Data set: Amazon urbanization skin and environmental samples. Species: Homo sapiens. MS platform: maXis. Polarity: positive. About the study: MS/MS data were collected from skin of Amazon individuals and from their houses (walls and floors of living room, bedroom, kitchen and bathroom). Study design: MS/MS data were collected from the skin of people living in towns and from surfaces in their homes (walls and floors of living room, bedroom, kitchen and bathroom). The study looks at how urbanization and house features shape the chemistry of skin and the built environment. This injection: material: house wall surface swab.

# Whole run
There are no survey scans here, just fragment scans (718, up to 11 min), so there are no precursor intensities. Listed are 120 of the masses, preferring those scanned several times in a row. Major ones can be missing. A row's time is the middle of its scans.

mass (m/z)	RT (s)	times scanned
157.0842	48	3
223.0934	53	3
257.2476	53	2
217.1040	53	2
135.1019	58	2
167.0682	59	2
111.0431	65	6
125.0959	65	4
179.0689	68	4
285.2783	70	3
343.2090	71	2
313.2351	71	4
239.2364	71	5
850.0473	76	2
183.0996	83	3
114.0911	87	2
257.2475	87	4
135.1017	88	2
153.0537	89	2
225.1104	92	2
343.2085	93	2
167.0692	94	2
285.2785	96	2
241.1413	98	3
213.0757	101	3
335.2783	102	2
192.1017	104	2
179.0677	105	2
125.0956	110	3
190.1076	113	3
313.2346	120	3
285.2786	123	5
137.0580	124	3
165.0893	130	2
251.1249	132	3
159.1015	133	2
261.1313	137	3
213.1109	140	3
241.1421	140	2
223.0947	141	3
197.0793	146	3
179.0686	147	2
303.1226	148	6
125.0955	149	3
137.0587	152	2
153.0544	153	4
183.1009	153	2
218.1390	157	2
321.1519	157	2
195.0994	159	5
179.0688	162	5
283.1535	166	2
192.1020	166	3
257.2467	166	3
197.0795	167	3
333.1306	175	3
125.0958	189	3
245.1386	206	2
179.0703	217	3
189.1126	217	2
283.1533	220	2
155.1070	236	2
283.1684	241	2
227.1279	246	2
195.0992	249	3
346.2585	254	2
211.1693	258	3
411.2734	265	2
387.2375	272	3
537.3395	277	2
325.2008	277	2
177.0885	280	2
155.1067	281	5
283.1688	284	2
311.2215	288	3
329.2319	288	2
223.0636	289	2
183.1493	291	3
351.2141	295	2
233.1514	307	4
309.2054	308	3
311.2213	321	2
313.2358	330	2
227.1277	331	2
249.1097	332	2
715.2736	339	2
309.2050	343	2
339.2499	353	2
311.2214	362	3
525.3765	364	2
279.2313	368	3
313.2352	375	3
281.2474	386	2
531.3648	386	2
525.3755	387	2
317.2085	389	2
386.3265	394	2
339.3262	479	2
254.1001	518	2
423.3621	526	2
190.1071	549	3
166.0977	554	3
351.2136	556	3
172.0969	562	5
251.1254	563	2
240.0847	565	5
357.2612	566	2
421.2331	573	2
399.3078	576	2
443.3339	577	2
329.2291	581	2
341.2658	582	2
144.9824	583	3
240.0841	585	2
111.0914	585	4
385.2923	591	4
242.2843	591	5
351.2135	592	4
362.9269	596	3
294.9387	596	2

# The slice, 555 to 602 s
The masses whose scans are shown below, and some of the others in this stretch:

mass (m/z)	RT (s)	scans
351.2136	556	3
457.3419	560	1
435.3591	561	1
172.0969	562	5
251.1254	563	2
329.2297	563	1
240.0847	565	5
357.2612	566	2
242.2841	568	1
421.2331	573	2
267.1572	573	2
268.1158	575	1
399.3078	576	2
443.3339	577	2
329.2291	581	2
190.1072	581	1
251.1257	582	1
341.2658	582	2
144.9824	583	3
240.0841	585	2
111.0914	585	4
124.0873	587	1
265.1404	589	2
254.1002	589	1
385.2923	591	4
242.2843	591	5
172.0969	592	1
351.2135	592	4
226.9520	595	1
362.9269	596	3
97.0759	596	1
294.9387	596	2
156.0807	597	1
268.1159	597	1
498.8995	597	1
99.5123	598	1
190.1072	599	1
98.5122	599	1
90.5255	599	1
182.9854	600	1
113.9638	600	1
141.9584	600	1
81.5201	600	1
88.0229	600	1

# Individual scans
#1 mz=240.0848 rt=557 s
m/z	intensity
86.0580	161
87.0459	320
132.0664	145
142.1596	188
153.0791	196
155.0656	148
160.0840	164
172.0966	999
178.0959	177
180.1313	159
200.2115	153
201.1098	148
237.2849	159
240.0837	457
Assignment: Ion formula probably C9H15NNaO5+. Another ion of the same compound would help confirm this.

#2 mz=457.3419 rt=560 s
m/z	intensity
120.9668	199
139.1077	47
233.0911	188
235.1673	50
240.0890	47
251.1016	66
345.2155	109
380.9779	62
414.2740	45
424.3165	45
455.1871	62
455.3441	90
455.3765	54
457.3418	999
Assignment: Ion formula probably C24H51NaO4P+.

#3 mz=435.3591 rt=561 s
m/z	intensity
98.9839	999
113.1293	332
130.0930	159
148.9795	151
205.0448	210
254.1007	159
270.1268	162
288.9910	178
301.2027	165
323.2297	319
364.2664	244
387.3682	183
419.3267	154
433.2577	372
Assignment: Ion formula probably C24H52O4P+. Much of the strong signal is not assigned to this ion.

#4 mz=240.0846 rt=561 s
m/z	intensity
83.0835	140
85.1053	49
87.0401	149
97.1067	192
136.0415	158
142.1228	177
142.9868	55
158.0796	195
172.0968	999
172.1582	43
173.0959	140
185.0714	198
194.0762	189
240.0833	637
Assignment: Ion formula probably C9H15NNaO5+. Another ion of the same compound would help confirm this.

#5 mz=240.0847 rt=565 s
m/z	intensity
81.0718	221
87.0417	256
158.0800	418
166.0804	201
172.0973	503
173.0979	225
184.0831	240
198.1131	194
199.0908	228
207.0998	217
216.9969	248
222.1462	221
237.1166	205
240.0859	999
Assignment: Ion formula probably C9H15NNaO5+. Another ion of the same compound would help confirm this.

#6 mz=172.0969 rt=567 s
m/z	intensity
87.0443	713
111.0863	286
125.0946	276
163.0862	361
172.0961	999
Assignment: The ion is C8H14NO3+.

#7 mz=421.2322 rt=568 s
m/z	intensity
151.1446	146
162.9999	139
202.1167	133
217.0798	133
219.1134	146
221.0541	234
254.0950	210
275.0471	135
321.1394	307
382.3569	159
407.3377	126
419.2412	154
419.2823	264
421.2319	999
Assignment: Ion formula probably C18H39NaO7P+.

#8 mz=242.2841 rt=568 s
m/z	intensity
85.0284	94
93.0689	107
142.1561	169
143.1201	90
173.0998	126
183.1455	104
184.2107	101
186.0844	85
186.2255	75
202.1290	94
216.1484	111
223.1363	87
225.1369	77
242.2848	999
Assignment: Ion formula probably C16H36N+.

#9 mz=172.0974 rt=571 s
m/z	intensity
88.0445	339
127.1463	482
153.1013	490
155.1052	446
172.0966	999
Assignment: Ion formula probably C8H14NO3+. This scan alone may not settle the call.

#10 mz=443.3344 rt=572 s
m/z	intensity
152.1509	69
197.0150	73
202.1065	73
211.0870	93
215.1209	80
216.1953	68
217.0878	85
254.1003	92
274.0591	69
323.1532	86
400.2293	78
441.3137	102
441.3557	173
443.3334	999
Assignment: No confident formula. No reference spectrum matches.

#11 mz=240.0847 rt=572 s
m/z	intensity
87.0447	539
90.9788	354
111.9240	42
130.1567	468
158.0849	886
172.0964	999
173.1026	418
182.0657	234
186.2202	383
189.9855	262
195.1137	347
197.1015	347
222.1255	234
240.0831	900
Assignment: Ion formula probably C9H15NNaO5+. Another ion of the same compound would help confirm this.

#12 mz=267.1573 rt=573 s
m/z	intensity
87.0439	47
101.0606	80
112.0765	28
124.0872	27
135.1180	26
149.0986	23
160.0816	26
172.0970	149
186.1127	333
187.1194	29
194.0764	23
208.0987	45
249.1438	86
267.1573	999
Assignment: Ion formula probably C15H23O4+. This spectrum alone may not be enough to confirm it.

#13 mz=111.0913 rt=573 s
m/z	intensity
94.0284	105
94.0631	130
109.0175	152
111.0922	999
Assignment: Ion formula probably C6H11N2+.

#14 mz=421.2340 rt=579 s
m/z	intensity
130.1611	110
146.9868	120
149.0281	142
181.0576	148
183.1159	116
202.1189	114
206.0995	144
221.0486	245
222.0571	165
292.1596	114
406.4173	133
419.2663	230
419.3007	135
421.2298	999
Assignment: Ion formula probably C18H39NaO7P+. This scan alone may not settle the call.

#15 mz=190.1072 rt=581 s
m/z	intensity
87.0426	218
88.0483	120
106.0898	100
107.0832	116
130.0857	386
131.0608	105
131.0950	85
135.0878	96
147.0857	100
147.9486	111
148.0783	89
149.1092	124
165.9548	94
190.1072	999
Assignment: Ion formula probably C8H16NO4+.

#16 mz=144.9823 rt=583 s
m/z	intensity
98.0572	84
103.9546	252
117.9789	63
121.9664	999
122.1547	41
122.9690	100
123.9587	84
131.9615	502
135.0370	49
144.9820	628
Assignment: Reads as inorganic or metal-containing ion.

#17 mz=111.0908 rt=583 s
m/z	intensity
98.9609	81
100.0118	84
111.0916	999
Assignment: Ion formula probably C6H11N2+. This scan alone may not settle the call.

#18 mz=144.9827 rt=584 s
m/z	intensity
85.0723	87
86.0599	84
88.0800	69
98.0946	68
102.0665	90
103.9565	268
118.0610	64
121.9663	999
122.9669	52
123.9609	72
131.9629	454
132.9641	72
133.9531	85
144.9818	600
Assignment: Reads as inorganic or metal-containing ion.

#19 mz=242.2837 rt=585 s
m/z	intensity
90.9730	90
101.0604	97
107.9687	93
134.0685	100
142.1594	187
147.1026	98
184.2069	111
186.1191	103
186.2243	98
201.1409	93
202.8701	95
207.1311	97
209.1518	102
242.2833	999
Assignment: The ion is C16H36N+.

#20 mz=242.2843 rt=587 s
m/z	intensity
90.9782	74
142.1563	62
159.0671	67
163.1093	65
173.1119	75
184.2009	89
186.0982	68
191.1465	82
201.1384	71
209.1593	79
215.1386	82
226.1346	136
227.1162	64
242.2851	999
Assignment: Ion formula probably C16H36N+.

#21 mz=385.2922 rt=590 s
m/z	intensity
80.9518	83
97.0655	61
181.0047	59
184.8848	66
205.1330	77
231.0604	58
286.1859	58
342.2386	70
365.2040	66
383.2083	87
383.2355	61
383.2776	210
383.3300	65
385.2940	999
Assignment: Fragments with one fitting formula: 97.0655 C6H9O+. No confident formula. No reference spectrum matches.

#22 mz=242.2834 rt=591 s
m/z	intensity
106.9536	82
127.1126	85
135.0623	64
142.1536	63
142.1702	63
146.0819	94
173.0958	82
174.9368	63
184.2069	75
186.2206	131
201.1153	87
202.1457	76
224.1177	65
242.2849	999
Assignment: Ion formula probably C16H36N+.

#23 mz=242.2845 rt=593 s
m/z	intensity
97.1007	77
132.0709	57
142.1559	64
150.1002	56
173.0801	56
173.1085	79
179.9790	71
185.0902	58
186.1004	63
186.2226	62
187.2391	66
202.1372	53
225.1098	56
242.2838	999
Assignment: Ion formula probably C16H36N+.

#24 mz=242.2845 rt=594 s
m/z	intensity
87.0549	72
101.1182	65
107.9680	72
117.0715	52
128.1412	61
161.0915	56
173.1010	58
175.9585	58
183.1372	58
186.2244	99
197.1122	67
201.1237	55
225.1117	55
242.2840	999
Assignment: Ion formula probably C16H36N+.

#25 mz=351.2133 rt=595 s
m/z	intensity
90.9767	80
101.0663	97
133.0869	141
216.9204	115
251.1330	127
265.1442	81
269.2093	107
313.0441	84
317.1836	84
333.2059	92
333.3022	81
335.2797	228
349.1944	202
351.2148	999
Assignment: No confident formula. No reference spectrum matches.

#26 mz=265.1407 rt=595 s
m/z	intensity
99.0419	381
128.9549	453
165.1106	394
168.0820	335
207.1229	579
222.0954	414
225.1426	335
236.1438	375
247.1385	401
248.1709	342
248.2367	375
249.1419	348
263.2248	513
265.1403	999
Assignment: No confident formula. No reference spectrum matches.

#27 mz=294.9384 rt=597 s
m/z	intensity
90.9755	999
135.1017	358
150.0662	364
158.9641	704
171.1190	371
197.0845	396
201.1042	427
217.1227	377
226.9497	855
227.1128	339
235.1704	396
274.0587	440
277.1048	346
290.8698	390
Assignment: No confident formula. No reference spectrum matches.

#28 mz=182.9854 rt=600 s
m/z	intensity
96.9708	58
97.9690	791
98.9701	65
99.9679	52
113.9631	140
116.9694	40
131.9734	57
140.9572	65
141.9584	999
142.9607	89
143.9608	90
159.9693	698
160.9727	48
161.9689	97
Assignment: Reads as inorganic or metal-containing ion.

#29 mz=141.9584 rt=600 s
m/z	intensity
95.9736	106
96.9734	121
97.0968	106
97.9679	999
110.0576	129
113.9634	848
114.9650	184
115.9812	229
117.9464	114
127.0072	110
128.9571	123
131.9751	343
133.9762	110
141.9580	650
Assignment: Reads as inorganic or metal-containing ion.

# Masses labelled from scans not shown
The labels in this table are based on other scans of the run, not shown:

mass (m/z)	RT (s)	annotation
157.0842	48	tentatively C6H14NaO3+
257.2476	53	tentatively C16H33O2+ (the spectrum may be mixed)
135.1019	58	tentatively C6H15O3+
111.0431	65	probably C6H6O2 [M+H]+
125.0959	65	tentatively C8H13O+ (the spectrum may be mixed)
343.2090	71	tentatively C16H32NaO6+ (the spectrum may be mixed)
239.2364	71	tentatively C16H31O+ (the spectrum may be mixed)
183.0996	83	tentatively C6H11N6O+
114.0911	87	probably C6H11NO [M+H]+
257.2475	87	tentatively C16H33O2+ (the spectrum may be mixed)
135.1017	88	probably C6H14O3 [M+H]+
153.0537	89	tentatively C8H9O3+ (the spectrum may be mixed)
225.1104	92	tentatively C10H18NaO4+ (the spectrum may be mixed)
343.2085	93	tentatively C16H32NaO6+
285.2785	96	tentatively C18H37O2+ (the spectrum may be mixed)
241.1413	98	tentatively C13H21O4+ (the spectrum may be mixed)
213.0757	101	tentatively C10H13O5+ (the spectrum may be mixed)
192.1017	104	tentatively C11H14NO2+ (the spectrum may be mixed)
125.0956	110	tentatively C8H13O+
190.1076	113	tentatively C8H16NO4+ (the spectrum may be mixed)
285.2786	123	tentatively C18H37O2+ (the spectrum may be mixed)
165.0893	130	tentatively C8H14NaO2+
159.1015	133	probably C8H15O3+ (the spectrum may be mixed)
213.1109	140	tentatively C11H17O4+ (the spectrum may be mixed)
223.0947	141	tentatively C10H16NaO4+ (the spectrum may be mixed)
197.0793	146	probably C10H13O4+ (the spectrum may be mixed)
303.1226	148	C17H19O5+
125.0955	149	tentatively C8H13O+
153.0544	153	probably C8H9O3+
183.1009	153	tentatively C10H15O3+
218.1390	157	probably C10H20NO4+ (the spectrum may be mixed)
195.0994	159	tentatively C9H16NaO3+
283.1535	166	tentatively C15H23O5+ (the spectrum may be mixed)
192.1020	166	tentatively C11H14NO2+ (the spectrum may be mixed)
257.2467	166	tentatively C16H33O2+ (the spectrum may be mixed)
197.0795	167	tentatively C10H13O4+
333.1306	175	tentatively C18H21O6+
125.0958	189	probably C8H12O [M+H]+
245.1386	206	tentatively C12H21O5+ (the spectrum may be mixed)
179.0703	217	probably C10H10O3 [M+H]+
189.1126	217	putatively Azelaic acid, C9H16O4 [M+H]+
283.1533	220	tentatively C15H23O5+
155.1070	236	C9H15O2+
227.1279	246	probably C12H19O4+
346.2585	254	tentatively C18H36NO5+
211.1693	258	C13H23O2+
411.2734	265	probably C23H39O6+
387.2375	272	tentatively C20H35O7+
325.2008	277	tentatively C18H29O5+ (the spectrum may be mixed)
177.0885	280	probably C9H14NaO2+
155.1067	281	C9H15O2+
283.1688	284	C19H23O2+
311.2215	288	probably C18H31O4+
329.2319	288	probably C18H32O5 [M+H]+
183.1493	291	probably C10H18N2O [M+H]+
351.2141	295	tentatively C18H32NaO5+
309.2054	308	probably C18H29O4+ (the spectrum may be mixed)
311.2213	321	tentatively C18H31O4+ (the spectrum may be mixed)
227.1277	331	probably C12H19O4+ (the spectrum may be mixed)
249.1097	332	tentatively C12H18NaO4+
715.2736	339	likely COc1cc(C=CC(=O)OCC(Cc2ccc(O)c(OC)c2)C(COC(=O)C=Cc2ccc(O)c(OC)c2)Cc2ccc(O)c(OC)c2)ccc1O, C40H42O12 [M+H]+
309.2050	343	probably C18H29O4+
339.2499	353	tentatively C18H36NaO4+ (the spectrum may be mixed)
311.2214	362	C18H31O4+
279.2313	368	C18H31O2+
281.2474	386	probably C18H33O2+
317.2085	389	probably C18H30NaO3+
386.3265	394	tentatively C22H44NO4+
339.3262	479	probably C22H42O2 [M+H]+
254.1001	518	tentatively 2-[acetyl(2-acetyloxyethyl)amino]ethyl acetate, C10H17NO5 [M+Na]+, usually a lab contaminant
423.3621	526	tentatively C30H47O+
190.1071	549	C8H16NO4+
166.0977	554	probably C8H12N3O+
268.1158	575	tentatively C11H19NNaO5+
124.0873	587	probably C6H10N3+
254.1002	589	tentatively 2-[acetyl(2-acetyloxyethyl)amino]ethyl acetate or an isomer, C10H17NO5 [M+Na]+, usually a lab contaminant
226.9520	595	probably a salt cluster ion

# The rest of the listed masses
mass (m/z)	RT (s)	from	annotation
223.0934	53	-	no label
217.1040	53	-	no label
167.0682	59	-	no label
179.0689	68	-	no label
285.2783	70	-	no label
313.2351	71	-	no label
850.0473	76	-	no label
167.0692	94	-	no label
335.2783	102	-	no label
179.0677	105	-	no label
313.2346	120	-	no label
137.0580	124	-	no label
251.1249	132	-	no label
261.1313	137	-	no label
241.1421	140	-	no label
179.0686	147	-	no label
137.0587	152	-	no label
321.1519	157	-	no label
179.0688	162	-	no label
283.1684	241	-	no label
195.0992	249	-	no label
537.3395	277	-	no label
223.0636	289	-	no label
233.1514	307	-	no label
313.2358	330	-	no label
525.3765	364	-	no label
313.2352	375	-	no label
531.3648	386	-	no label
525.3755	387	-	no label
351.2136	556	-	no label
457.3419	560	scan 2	tentatively C24H51NaO4P+
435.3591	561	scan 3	tentatively C24H52O4P+ (the spectrum may be mixed)
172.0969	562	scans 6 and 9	probably C8H14NO3+
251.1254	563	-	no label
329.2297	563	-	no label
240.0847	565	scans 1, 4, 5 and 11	tentatively C9H15NNaO5+
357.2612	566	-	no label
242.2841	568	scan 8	tentatively C16H36N+
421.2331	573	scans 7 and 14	tentatively C18H39NaO7P+
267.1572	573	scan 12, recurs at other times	tentatively C15H23O4+ (perhaps background, or a peak's tail)
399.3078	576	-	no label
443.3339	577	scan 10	no label
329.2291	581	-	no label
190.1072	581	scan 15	tentatively C8H16NO4+
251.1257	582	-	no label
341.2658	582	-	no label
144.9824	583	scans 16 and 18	probably an inorganic or metal-containing ion
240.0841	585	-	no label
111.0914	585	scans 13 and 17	tentatively C6H11N2+
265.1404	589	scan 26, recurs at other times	no label (perhaps background, or a peak's tail)
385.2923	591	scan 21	no label
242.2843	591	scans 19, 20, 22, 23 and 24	probably C16H36N+
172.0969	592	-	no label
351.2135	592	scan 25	no label
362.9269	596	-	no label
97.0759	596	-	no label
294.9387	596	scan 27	no label
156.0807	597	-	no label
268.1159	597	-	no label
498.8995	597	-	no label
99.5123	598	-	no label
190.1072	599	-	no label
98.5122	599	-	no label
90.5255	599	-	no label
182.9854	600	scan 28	probably an inorganic or metal-containing ion
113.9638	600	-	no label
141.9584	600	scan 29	probably an inorganic or metal-containing ion
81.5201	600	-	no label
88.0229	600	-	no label